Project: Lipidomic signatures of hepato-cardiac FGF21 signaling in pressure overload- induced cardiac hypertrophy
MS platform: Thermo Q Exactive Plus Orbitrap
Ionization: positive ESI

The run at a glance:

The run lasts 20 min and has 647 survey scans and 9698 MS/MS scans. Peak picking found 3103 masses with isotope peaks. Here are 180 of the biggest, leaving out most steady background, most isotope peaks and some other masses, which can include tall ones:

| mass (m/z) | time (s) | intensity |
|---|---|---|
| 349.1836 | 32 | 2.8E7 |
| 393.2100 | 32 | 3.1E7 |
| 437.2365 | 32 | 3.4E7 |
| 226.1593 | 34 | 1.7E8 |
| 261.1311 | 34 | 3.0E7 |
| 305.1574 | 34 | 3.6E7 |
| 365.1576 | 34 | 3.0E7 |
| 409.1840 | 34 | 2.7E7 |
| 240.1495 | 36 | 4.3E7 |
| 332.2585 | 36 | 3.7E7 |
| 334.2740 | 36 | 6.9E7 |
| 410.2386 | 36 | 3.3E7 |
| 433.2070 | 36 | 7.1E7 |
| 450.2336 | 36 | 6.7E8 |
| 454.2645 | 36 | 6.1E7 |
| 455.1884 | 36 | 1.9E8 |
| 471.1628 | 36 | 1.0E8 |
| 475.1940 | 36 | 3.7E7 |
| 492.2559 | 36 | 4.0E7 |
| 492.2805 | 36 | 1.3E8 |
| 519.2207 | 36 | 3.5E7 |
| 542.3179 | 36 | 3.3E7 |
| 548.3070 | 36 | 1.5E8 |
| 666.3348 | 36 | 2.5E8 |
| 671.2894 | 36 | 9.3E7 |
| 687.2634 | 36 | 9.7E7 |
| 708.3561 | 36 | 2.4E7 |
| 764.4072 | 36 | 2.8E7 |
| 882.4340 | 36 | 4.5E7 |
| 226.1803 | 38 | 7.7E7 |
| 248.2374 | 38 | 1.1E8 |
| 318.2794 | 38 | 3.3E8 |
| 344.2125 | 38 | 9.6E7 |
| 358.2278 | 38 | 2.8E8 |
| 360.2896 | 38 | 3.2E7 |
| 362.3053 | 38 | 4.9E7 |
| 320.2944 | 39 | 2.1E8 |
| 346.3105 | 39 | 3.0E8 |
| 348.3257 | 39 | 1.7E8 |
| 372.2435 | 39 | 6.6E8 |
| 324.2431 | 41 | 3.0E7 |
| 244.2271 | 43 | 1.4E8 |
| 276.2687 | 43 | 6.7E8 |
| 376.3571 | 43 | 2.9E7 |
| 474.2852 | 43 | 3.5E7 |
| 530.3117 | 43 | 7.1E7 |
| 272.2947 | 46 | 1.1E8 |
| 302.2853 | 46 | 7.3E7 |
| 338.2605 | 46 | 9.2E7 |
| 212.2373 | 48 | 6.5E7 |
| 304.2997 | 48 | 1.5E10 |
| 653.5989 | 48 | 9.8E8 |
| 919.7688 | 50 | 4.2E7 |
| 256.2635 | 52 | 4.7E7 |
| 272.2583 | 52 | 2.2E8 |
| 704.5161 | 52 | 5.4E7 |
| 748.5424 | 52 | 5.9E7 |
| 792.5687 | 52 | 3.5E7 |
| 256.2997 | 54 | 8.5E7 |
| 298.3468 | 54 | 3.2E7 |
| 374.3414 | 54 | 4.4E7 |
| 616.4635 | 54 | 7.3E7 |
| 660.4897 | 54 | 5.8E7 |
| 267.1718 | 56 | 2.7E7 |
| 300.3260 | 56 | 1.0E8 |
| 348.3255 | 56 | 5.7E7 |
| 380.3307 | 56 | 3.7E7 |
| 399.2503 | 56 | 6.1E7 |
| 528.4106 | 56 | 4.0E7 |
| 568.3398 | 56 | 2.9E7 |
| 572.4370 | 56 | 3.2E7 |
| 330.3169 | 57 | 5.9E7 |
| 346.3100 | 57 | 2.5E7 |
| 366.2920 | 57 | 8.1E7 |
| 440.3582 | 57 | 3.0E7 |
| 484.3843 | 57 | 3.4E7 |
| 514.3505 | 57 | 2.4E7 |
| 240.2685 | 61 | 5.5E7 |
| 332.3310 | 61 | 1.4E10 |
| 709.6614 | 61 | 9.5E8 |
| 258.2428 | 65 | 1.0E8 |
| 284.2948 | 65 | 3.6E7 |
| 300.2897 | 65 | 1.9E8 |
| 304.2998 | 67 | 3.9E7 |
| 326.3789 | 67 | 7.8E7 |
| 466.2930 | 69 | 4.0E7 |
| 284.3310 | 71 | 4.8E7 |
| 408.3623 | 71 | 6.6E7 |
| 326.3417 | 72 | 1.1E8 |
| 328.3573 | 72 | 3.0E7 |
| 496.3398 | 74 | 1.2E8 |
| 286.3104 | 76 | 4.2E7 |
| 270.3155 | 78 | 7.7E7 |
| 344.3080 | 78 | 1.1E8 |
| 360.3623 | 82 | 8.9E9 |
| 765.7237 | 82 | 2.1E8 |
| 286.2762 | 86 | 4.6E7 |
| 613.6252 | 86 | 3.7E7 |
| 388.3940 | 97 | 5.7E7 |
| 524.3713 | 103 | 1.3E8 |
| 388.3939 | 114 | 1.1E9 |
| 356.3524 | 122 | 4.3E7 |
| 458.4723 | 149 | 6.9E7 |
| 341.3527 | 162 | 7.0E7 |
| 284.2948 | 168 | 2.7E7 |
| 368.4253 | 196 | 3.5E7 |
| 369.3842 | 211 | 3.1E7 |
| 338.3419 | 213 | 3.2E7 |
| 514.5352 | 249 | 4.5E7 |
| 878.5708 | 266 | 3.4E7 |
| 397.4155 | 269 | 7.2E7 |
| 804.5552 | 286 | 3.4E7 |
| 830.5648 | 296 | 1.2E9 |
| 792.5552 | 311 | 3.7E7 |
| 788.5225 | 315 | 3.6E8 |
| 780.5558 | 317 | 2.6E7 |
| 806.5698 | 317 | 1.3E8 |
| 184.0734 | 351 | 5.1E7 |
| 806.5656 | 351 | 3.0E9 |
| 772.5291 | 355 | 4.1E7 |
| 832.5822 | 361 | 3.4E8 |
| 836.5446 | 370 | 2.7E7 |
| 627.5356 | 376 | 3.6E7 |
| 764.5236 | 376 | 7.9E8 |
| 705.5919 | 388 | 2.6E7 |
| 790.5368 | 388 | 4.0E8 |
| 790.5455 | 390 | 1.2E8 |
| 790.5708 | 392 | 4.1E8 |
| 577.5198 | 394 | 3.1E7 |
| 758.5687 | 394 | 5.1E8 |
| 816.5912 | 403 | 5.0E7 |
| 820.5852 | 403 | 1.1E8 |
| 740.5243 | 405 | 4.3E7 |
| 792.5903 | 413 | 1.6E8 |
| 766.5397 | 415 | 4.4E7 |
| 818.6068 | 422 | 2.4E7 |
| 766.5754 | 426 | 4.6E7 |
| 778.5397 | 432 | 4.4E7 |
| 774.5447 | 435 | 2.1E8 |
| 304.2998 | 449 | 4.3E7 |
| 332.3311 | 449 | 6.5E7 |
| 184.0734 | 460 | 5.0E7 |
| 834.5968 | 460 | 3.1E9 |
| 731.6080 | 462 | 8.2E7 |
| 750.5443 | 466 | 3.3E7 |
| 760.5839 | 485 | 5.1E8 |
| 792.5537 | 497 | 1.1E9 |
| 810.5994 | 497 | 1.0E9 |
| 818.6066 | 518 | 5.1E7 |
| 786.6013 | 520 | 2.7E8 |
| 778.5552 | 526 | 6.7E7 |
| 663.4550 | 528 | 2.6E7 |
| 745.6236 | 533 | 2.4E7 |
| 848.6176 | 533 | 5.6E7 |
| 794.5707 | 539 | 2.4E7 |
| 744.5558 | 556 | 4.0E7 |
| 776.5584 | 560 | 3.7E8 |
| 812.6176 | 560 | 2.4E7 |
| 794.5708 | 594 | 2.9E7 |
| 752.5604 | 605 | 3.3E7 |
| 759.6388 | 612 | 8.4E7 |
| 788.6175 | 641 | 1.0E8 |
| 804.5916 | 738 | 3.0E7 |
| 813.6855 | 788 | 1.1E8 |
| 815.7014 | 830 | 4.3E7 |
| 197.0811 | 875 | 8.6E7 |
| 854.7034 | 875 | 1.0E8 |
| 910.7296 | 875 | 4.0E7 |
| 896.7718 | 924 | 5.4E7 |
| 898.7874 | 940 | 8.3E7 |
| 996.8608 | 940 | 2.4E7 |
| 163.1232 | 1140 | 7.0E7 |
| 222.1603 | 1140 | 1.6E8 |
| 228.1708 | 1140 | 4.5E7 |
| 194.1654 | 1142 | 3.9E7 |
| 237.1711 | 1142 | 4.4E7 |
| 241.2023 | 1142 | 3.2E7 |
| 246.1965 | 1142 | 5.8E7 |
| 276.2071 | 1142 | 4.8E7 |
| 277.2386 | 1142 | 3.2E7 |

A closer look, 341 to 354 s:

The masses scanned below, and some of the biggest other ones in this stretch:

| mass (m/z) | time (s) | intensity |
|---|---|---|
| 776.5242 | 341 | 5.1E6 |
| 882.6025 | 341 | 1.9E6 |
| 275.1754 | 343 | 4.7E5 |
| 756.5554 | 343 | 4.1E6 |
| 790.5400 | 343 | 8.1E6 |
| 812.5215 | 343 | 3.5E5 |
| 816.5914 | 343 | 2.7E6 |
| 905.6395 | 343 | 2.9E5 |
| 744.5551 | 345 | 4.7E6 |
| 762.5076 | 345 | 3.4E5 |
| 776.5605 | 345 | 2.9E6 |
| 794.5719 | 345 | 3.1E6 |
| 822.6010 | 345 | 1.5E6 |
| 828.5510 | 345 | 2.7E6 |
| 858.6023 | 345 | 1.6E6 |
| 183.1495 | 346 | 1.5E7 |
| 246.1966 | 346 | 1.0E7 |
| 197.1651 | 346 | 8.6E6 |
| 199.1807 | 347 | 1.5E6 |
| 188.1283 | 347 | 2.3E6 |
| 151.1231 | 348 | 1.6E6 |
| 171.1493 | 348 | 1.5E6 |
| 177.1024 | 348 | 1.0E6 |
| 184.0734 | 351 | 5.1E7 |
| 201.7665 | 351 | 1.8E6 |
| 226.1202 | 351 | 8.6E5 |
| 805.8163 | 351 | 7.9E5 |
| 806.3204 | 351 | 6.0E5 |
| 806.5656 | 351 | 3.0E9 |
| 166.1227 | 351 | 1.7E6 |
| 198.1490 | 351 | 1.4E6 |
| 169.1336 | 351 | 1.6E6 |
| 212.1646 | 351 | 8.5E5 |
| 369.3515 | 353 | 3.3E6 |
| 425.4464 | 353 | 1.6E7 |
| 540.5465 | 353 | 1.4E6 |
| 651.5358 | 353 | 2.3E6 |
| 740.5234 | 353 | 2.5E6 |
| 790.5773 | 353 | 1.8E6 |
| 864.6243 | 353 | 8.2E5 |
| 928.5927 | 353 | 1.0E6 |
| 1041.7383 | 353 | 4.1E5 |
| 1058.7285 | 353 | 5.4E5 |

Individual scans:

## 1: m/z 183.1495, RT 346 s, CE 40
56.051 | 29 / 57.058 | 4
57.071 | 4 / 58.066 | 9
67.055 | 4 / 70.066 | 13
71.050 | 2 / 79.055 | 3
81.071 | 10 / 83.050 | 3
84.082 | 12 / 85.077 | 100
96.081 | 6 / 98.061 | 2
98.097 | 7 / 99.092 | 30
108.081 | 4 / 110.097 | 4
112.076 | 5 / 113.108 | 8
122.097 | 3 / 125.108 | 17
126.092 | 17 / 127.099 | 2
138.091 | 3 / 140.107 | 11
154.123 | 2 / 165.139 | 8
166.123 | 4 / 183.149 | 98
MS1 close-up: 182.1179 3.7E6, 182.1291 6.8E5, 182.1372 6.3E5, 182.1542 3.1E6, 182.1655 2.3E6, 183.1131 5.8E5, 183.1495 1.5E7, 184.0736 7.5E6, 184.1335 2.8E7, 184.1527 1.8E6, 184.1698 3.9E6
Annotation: The ion is C10H19N2O+. Estimated probability 0.95.
Assigned peaks: m/z 183.149 C10H19N2O+ precursor; m/z 165.139 C10H17N2+ (H2O lost); m/z 140.107 C8H14NO+ (C2H5N lost); m/z 126.092 C7H12NO+ (C3H7N lost); m/z 125.108 C7H13N2+ (C3H6O lost); m/z 113.108 C6H13N2+ (C4H6O lost); m/z 112.076 C6H10NO+ (C4H9N lost); m/z 110.097 C7H12N+ (C3H7NO lost); m/z 108.081 C7H10N+ (C3H9NO lost); m/z 99.092 C5H11N2+ (C5H8O lost); m/z 98.097 C6H12N+ (C4H7NO lost); m/z 96.081 C6H10N+ (C4H9NO lost); m/z 85.077 C4H9N2+ (C6H10O lost); m/z 84.082 C5H10N+ (C5H9NO lost); m/z 81.071 C6H9+; m/z 70.066 C4H8N+; m/z 67.055 C5H7+; m/z 58.066 C3H8N+; m/z 56.051 C3H6N+

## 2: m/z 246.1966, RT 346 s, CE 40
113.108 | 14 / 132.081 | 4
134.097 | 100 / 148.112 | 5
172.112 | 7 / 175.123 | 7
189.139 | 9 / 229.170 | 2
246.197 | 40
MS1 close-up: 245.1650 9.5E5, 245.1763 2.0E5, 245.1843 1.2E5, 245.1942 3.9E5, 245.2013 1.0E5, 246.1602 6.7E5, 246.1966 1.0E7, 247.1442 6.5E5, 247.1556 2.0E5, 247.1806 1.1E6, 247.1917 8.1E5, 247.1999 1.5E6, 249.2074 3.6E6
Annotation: Formula C15H23N3 ([M+H]+), rings plus double bonds: 6. No structure assigned.
Assigned peaks: m/z 246.197 C15H24N3+ precursor; m/z 189.139 C12H17N2+ (C3H7N lost); m/z 175.123 C11H15N2+ (C4H9N lost); m/z 172.112 C12H14N+ (C3H10N2 lost); m/z 148.112 C10H14N+ (C5H10N2 lost); m/z 113.108 C6H13N2+

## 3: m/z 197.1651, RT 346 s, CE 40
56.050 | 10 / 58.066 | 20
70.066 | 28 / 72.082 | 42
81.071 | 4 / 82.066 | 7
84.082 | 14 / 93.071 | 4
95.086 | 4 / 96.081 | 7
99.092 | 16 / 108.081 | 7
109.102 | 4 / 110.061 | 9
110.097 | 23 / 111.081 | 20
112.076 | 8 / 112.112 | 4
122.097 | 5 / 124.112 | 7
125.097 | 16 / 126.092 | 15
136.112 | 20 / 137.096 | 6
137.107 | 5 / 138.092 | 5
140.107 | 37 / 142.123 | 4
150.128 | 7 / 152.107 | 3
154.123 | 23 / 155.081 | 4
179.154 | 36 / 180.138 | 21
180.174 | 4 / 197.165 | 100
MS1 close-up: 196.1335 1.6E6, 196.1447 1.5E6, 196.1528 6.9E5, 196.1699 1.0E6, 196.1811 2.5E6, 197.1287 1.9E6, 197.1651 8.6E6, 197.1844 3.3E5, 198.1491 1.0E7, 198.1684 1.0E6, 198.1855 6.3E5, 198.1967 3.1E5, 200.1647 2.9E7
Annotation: The ion is C11H21N2O+. Estimated probability 0.98.
Assigned peaks: m/z 197.165 C11H21N2O+ precursor; m/z 180.138 C11H18NO+ (NH3 lost); m/z 179.154 C11H19N2+ (H2O lost); m/z 154.123 C9H16NO+ (C2H5N lost); m/z 152.107 C9H14NO+ (C2H7N lost); m/z 150.128 C10H16N+ (CH5NO lost); m/z 142.123 C8H16NO+ (C3H5N lost); m/z 140.107 C8H14NO+ (C3H7N lost); m/z 138.092 C8H12NO+ (C3H9N lost); m/z 137.107 C8H13N2+ (C3H8O lost); m/z 137.096 C9H13O+ (C2H8N2 lost); m/z 136.112 C9H14N+ (C2H7NO lost); m/z 126.092 C7H12NO+ (C4H9N lost); m/z 125.097 C8H13O+ (C3H8N2 lost); m/z 124.112 C8H14N+ (C3H7NO lost); m/z 112.112 C7H14N+ (C4H7NO lost); m/z 112.076 C6H10NO+ (C5H11N lost); m/z 111.081 C7H11O+ (C4H10N2 lost); m/z 110.097 C7H12N+ (C4H9NO lost); m/z 110.061 C6H8NO+ (C5H13N lost); m/z 109.102 C8H13+ (C3H8N2O lost); m/z 108.081 C7H10N+ (C4H11NO lost); m/z 99.092 C5H11N2+ (C6H10O lost); m/z 96.081 C6H10N+; m/z 95.086 C7H11+; m/z 93.071 C7H9+; m/z 84.082 C5H10N+; m/z 82.066 C5H8N+; m/z 81.071 C6H9+; m/z 72.082 C4H10N+; m/z 70.066 C4H8N+; m/z 58.066 C3H8N+; m/z 56.050 C3H6N+

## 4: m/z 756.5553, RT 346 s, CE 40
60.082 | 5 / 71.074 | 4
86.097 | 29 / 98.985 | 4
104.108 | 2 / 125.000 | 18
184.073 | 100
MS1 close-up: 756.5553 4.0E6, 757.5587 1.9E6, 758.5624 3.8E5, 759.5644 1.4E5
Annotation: Fragments are those of a phosphatidylcholine. Mass fits PC 34:3, C42H78NO8P, as [M+H]+.
Assigned peaks: m/z 184.073 C5H15NO4P+; m/z 125.000 C2H6O4P+; m/z 86.097 C5H12N+; m/z 60.082 C3H10N+

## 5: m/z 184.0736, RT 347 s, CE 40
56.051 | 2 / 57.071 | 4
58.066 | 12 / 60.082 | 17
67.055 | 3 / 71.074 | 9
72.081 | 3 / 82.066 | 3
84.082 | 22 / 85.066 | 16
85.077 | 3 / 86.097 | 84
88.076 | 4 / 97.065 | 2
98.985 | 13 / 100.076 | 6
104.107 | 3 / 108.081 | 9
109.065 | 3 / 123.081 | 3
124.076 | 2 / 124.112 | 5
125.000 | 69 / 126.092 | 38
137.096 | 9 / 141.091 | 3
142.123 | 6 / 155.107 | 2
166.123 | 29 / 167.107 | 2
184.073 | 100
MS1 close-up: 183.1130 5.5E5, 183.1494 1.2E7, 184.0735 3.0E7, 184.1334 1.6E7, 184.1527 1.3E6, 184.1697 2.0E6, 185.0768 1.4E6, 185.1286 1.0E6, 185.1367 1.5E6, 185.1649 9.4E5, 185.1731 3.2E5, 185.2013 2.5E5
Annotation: The ion is C5H15NO4P+. Possibly formed in the source. Estimated probability 0.99.
Assigned peaks: m/z 184.073 C5H15NO4P+ precursor; m/z 125.000 C2H6O4P+ (C3H9N lost); m/z 104.107 C5H14NO+ (HPO3 lost); m/z 100.076 C5H10NO+; m/z 98.985 H4O4P+ (C5H11N lost); m/z 88.076 C4H10NO+ (CH5O3P lost); m/z 86.097 C5H12N+ (H3PO4 lost); m/z 85.066 C5H9O+; m/z 84.082 C5H10N+; m/z 60.082 C3H10N+; m/z 58.066 C3H8N+; m/z 57.071 C4H9+

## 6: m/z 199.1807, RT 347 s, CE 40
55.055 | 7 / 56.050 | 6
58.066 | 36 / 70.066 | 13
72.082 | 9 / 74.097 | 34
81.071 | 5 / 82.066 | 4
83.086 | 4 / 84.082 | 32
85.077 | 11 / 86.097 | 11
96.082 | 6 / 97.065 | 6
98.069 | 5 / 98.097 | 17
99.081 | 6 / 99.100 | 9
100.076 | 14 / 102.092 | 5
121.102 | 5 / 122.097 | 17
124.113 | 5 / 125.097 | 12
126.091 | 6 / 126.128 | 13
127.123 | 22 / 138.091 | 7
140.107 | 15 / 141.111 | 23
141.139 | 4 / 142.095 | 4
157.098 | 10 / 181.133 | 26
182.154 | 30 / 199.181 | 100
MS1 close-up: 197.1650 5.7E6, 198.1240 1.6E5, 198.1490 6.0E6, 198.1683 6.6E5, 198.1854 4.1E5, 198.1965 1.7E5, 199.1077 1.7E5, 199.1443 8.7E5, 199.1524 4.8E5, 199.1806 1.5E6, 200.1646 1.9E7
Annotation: The ion is C11H23N2O+. Estimated probability 0.91.
Assigned peaks: m/z 199.181 C11H23N2O+ precursor; m/z 182.154 C11H20NO+ (NH3 lost); m/z 141.139 C8H17N2+ (C3H6O lost); m/z 140.107 C8H14NO+ (C3H9N lost); m/z 127.123 C7H15N2+ (C4H8O lost); m/z 126.128 C8H16N+ (C3H7NO lost); m/z 126.091 C7H12NO+ (C4H11N lost); m/z 125.097 C8H13O+ (C3H10N2 lost); m/z 124.113 C8H14N+ (C3H9NO lost); m/z 121.102 C9H13+; m/z 102.092 C5H12NO+ (C6H11N lost); m/z 100.076 C5H10NO+ (C6H13N lost); m/z 99.081 C6H11O+; m/z 98.097 C6H12N+; m/z 97.065 C6H9O+; m/z 96.082 C6H10N+; m/z 86.097 C5H12N+; m/z 85.077 C4H9N2+; m/z 84.082 C5H10N+; m/z 83.086 C6H11+; m/z 82.066 C5H8N+; m/z 81.071 C6H9+; m/z 74.097 C4H12N+; m/z 72.082 C4H10N+; m/z 70.066 C4H8N+; m/z 58.066 C3H8N+; m/z 56.050 C3H6N+; m/z 55.055 C4H7+

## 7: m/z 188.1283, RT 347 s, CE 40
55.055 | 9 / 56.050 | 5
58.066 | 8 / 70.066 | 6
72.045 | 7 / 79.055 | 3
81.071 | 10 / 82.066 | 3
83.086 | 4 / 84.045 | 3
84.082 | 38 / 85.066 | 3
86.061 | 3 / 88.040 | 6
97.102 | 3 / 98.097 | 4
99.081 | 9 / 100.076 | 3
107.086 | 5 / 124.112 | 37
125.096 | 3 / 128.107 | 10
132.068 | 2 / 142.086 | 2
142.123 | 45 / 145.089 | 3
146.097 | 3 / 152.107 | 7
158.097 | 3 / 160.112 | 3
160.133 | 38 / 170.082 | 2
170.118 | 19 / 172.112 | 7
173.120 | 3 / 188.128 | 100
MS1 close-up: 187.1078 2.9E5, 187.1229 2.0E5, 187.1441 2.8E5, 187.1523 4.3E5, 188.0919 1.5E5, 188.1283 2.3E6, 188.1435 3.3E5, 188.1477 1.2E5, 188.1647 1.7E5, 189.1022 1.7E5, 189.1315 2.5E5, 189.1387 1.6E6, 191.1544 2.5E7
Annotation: The ion is C9H18NO3+. Estimated probability 0.99.
Assigned peaks: m/z 188.128 C9H18NO3+ precursor; m/z 170.118 C9H16NO2+ (H2O lost); m/z 160.133 C8H18NO2+ (CO lost); m/z 152.107 C9H14NO+ (2 H2O lost); m/z 142.123 C8H16NO+ (CH2O2 lost); m/z 142.086 C7H12NO2+ (C2H6O lost); m/z 128.107 C7H14NO+ (C2H4O2 lost); m/z 125.096 C8H13O+ (CH5NO2 lost); m/z 124.112 C8H14N+ (CH2O2 + H2O lost); m/z 107.086 C8H11+; m/z 100.076 C5H10NO+ (C4H8O2 lost); m/z 99.081 C6H11O+ (C3H7NO2 lost); m/z 98.097 C6H12N+ (C3H6O3 lost); m/z 97.102 C7H13+ (C2H5NO3 lost); m/z 88.040 C3H6NO2+; m/z 86.061 C4H8NO+; m/z 85.066 C5H9O+; m/z 84.082 C5H10N+; m/z 84.045 C4H6NO+; m/z 83.086 C6H11+; m/z 82.066 C5H8N+; m/z 81.071 C6H9+; m/z 79.055 C6H7+; m/z 72.045 C3H6NO+; m/z 70.066 C4H8N+; m/z 58.066 C3H8N+; m/z 56.050 C3H6N+; m/z 55.055 C4H7+

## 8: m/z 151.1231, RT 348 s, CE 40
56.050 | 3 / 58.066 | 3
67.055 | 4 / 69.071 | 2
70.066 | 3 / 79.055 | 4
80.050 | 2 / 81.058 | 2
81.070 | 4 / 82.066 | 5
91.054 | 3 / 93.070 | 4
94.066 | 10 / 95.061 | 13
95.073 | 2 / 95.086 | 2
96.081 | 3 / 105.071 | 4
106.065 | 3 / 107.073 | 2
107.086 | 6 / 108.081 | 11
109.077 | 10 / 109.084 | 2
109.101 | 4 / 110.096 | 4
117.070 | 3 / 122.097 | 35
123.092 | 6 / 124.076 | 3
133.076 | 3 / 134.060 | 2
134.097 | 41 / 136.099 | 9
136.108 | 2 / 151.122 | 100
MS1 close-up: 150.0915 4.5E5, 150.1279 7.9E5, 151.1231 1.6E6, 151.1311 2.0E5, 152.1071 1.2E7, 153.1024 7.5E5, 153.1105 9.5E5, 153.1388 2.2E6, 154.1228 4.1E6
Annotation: The ion is C9H15N2+. Estimated probability 0.99.
Assigned peaks: m/z 151.122 C9H15N2+ precursor; m/z 123.092 C7H11N2+ (C2H4 lost); m/z 110.096 C7H12N+ (C2H3N lost); m/z 109.101 C8H13+ (CH2N2 lost); m/z 109.077 C6H9N2+ (C3H6 lost); m/z 108.081 C7H10N+ (C2H5N lost); m/z 107.086 C8H11+ (CH4N2 lost); m/z 106.065 C7H8N+ (C2H7N lost); m/z 105.071 C8H9+ (CH6N2 lost); m/z 96.081 C6H10N+ (C3H5N lost); m/z 95.086 C7H11+ (C2H4N2 lost); m/z 95.061 C5H7N2+ (C4H8 lost); m/z 94.066 C6H8N+ (C3H7N lost); m/z 93.070 C7H9+ (C2H6N2 lost); m/z 91.054 C7H7+ (C2H8N2 lost); m/z 82.066 C5H8N+ (C4H7N lost); m/z 81.070 C6H9+ (C3H6N2 lost); m/z 80.050 C5H6N+ (C4H9N lost); m/z 79.055 C6H7+ (C3H8N2 lost); m/z 70.066 C4H8N+ (C5H7N lost); m/z 69.071 C5H9+ (C4H6N2 lost); m/z 67.055 C5H7+ (C4H8N2 lost); m/z 58.066 C3H8N+ (C6H7N lost); m/z 56.050 C3H6N+ (C6H9N lost)

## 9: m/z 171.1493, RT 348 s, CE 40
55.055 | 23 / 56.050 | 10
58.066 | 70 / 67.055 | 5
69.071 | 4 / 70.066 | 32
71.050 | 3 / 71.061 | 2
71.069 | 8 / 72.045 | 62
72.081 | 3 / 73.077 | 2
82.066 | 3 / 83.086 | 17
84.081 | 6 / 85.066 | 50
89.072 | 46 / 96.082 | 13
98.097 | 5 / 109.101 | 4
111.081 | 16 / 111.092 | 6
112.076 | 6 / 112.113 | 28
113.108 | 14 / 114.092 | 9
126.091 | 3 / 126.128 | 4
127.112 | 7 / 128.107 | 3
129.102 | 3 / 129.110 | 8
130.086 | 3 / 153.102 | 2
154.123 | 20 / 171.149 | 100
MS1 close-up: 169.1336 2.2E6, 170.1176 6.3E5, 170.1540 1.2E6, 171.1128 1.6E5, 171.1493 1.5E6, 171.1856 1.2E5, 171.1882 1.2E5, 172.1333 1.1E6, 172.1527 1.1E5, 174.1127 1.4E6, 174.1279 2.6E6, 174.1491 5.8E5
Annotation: Likely formula C9H18N2O ([M+H]+, ion C9H19N2O+). Estimated probability 0.77.
Assigned peaks: m/z 171.149 C9H19N2O+ precursor; m/z 154.123 C9H16NO+ (NH3 lost); m/z 129.102 C6H13N2O+ (C3H6 lost); m/z 128.107 C7H14NO+ (C2H5N lost); m/z 127.112 C8H15O+ (CH4N2 lost); m/z 126.128 C8H16N+ (CH3NO lost); m/z 114.092 C6H12NO+ (C3H7N lost); m/z 113.108 C6H13N2+ (C3H6O lost); m/z 112.113 C7H14N+ (C2H5NO lost); m/z 112.076 C6H10NO+ (C3H9N lost); m/z 111.092 C6H11N2+ (C3H8O lost); m/z 111.081 C7H11O+ (C2H8N2 lost); m/z 109.101 C8H13+ (CH6N2O lost); m/z 98.097 C6H12N+ (C3H7NO lost); m/z 96.082 C6H10N+ (C3H9NO lost); m/z 89.072 C3H9N2O+ (C6H10 lost); m/z 85.066 C5H9O+ (C4H10N2 lost); m/z 84.081 C5H10N+ (C4H9NO lost); m/z 83.086 C6H11+ (C3H8N2O lost); m/z 72.081 C4H10N+ (C5H9NO lost); m/z 72.045 C3H6NO+ (C6H13N lost); m/z 71.050 C4H7O+; m/z 70.066 C4H8N+; m/z 69.071 C5H9+; m/z 67.055 C5H7+; m/z 58.066 C3H8N+; m/z 56.050 C3H6N+; m/z 55.055 C4H7+

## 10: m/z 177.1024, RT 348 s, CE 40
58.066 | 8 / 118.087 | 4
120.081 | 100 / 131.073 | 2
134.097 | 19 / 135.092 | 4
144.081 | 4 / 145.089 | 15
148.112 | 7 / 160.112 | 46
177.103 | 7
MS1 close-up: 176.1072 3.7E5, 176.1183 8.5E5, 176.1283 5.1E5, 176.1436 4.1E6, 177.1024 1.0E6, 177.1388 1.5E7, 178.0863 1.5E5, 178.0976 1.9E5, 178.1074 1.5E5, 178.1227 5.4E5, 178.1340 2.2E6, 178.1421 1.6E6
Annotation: The ion is C10H13N2O+. Estimated probability 0.95.
Assigned peaks: m/z 177.103 C10H13N2O+ precursor; m/z 120.081 C8H10N+ (C2H3NO lost); m/z 58.066 C3H8N+

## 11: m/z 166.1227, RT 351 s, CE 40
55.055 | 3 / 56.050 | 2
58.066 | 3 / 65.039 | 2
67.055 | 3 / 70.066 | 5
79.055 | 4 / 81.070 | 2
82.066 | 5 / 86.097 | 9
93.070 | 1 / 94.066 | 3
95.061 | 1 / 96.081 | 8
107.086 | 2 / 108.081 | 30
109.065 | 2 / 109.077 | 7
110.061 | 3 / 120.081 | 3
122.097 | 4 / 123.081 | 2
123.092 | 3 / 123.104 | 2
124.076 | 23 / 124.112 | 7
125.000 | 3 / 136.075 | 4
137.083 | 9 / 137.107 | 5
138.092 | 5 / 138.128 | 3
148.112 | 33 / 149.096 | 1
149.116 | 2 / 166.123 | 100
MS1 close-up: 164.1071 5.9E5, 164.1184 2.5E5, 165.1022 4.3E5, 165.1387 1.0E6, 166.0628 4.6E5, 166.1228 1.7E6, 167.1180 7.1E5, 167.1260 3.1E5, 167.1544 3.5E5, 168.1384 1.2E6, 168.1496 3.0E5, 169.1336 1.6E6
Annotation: The ion is C10H16NO+. Estimated probability 1.00.
Assigned peaks: m/z 166.123 C10H16NO+ precursor; m/z 149.096 C10H13O+ (NH3 lost); m/z 148.112 C10H14N+ (H2O lost); m/z 138.128 C9H16N+ (CO lost); m/z 138.092 C8H12NO+ (C2H4 lost); m/z 137.083 C8H11NO+•; m/z 136.075 C8H10NO+ (C2H6 lost); m/z 124.112 C8H14N+ (C2H2O lost); m/z 124.076 C7H10NO+ (C3H6 lost); m/z 123.081 C8H11O+ (C2H5N lost); m/z 120.081 C8H10N+ (C2H6O lost); m/z 110.061 C6H8NO+ (C4H8 lost); m/z 109.065 C7H9O+ (C3H7N lost); m/z 108.081 C7H10N+ (C3H6O lost); m/z 107.086 C8H11+ (C2H5NO lost); m/z 96.081 C6H10N+ (C4H6O lost); m/z 94.066 C6H8N+ (C4H8O lost); m/z 86.097 C5H12N+ (C5H4O lost); m/z 82.066 C5H8N+ (C5H8O lost); m/z 81.070 C6H9+ (C4H7NO lost); m/z 79.055 C6H7+ (C4H9NO lost); m/z 70.066 C4H8N+ (C6H8O lost); m/z 67.055 C5H7+ (C5H9NO lost); m/z 65.039 C5H5+; m/z 58.066 C3H8N+; m/z 56.050 C3H6N+; m/z 55.055 C4H7+

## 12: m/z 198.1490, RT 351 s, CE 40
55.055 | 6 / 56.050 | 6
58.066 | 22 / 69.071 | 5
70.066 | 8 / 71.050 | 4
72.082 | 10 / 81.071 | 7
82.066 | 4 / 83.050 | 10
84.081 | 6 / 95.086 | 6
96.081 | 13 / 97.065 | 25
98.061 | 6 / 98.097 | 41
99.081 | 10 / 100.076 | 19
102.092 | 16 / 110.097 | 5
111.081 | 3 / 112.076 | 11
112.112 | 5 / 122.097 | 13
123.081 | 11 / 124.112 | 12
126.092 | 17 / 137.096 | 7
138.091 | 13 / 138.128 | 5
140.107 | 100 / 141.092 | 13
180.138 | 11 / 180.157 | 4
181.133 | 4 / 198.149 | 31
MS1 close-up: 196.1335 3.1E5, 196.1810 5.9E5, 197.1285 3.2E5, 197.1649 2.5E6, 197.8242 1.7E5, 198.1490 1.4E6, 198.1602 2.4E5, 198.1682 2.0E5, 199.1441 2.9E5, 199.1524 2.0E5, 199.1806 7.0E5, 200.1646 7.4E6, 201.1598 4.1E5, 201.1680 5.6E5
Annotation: The ion is C11H20NO2+. Estimated probability 0.97.
Assigned peaks: m/z 198.149 C11H20NO2+ precursor; m/z 180.138 C11H18NO+ (H2O lost); m/z 141.092 C8H13O2+ (C3H7N lost); m/z 140.107 C8H14NO+ (C3H6O lost); m/z 138.128 C9H16N+ (C2H4O2 lost); m/z 138.091 C8H12NO+ (C3H8O lost); m/z 137.096 C9H13O+ (C2H7NO lost); m/z 126.092 C7H12NO+ (C4H8O lost); m/z 124.112 C8H14N+ (C3H6O2 lost); m/z 123.081 C8H11O+ (C3H9NO lost); m/z 112.112 C7H14N+ (C4H6O2 lost); m/z 112.076 C6H10NO+ (C5H10O lost); m/z 110.097 C7H12N+ (C4H8O2 lost); m/z 102.092 C5H12NO+ (C6H8O lost); m/z 100.076 C5H10NO+ (C6H10O lost); m/z 99.081 C6H11O+ (C5H9NO lost); m/z 98.097 C6H12N+; m/z 98.061 C5H8NO+; m/z 97.065 C6H9O+; m/z 96.081 C6H10N+; m/z 95.086 C7H11+; m/z 84.081 C5H10N+; m/z 83.050 C5H7O+; m/z 81.071 C6H9+; m/z 72.082 C4H10N+; m/z 70.066 C4H8N+; m/z 69.071 C5H9+; m/z 58.066 C3H8N+; m/z 56.050 C3H6N+; m/z 55.055 C4H7+

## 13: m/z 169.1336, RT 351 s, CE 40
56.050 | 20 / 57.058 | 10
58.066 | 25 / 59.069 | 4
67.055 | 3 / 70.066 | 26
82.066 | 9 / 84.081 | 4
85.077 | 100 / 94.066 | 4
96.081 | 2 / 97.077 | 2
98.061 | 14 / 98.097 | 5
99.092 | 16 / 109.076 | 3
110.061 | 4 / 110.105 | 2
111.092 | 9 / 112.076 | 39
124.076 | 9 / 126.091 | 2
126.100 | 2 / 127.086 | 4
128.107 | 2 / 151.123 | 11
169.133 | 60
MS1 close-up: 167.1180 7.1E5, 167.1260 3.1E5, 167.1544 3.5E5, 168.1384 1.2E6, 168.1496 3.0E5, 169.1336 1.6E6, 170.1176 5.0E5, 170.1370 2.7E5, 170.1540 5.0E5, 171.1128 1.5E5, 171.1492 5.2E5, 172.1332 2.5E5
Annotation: The ion is C9H17N2O+. Estimated probability 0.99.
Assigned peaks: m/z 169.133 C9H17N2O+ precursor; m/z 151.123 C9H15N2+ (H2O lost); m/z 124.076 C7H10NO+ (C2H7N lost); m/z 112.076 C6H10NO+ (C3H7N lost); m/z 111.092 C6H11N2+ (C3H6O lost); m/z 110.061 C6H8NO+ (C3H9N lost); m/z 99.092 C5H11N2+ (C4H6O lost); m/z 98.097 C6H12N+ (C3H5NO lost); m/z 98.061 C5H8NO+ (C4H9N lost); m/z 94.066 C6H8N+ (C3H9NO lost); m/z 85.077 C4H9N2+ (C5H8O lost); m/z 82.066 C5H8N+ (C4H9NO lost); m/z 70.066 C4H8N+ (C5H9NO lost); m/z 58.066 C3H8N+; m/z 56.050 C3H6N+

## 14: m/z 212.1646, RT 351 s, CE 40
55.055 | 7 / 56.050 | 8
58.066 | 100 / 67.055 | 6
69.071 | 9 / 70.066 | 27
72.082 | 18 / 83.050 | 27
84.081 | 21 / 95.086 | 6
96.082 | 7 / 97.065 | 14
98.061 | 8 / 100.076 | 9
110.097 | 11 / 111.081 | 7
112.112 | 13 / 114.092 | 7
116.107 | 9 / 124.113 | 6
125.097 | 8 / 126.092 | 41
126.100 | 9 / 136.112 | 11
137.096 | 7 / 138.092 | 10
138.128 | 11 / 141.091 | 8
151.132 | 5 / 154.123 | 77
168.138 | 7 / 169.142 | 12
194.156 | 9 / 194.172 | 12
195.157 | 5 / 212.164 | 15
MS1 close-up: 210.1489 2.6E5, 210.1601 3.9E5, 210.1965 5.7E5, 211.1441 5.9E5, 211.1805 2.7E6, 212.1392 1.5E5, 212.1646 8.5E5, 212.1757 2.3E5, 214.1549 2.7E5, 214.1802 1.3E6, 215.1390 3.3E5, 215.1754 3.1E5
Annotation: The ion is C12H22NO2+. Estimated probability 0.96.
Assigned peaks: m/z 212.164 C12H22NO2+ precursor; m/z 194.156 C12H20NO+ (H2O lost); m/z 154.123 C9H16NO+ (C3H6O lost); m/z 141.091 C8H13O2+ (C4H9N lost); m/z 138.128 C9H16N+ (C3H6O2 lost); m/z 138.092 C8H12NO+ (C4H10O lost); m/z 137.096 C9H13O+ (C3H9NO lost); m/z 136.112 C9H14N+ (C3H8O2 lost); m/z 126.092 C7H12NO+ (C5H10O lost); m/z 125.097 C8H13O+ (C4H9NO lost); m/z 124.113 C8H14N+ (C4H8O2 lost); m/z 116.107 C6H14NO+ (C6H8O lost); m/z 114.092 C6H12NO+ (C6H10O lost); m/z 112.112 C7H14N+; m/z 111.081 C7H11O+; m/z 110.097 C7H12N+; m/z 100.076 C5H10NO+; m/z 98.061 C5H8NO+; m/z 97.065 C6H9O+; m/z 96.082 C6H10N+; m/z 95.086 C7H11+; m/z 84.081 C5H10N+; m/z 83.050 C5H7O+; m/z 72.082 C4H10N+; m/z 70.066 C4H8N+; m/z 69.071 C5H9+; m/z 67.055 C5H7+; m/z 58.066 C3H8N+; m/z 56.050 C3H6N+; m/z 55.055 C4H7+

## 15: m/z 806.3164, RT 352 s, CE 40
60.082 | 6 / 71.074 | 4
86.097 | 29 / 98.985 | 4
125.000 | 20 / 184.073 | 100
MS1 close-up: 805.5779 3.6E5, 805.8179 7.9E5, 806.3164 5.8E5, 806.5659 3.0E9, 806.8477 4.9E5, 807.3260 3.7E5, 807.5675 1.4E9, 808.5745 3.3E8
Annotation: By mass alone: 86.097 C5H12N+, 60.082 C3H10N+. The spectrum may be mixed.

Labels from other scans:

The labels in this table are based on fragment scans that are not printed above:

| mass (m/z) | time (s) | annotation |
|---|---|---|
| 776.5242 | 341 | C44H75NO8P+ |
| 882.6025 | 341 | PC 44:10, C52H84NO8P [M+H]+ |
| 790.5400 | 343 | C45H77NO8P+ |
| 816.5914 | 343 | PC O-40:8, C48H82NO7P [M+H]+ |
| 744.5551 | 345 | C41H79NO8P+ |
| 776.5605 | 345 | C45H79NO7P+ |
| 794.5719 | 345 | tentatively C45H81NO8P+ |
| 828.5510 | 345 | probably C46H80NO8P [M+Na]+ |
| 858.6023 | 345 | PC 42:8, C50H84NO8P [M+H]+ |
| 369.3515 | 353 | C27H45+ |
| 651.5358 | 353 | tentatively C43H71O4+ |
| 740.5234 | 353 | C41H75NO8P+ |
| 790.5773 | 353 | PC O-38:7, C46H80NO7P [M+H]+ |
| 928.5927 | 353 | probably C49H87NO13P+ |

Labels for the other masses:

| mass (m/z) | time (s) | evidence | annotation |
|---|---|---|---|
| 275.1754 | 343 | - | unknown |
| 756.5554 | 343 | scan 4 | PC 34:3, C42H78NO8P [M+H]+ |
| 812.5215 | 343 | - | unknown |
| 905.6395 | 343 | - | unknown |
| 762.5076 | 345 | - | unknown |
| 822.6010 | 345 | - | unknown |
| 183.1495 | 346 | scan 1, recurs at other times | C10H19N2O+ (perhaps background, or a peak's tail) |
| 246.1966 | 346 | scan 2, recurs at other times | probably C15H23N3 [M+H]+ (perhaps background, or a peak's tail) |
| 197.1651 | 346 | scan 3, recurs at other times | C11H21N2O+ (perhaps background, or a peak's tail) |
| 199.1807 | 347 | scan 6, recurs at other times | C11H23N2O+ (perhaps background, or a peak's tail) |
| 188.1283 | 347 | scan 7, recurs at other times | C9H18NO3+ (perhaps background, or a peak's tail) |
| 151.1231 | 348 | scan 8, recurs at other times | C9H15N2+ (perhaps background, or a peak's tail) |
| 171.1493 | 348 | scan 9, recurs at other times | probably C9H18N2O [M+H]+ (perhaps background, or a peak's tail) |
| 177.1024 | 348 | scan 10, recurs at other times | C10H13N2O+ (perhaps background, or a peak's tail) |
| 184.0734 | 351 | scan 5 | C5H15NO4P+ |
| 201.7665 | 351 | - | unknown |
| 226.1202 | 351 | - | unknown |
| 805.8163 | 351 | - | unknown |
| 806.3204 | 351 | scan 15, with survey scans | probably an isotope peak of 805.8163 |
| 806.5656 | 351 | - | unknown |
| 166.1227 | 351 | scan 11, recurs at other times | C10H16NO+ (perhaps background, or a peak's tail) |
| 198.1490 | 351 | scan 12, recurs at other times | C11H20NO2+ (perhaps background, or a peak's tail) |
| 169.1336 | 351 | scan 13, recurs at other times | C9H17N2O+ (perhaps background, or a peak's tail) |
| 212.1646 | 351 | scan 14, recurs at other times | C12H22NO2+ (perhaps background, or a peak's tail) |
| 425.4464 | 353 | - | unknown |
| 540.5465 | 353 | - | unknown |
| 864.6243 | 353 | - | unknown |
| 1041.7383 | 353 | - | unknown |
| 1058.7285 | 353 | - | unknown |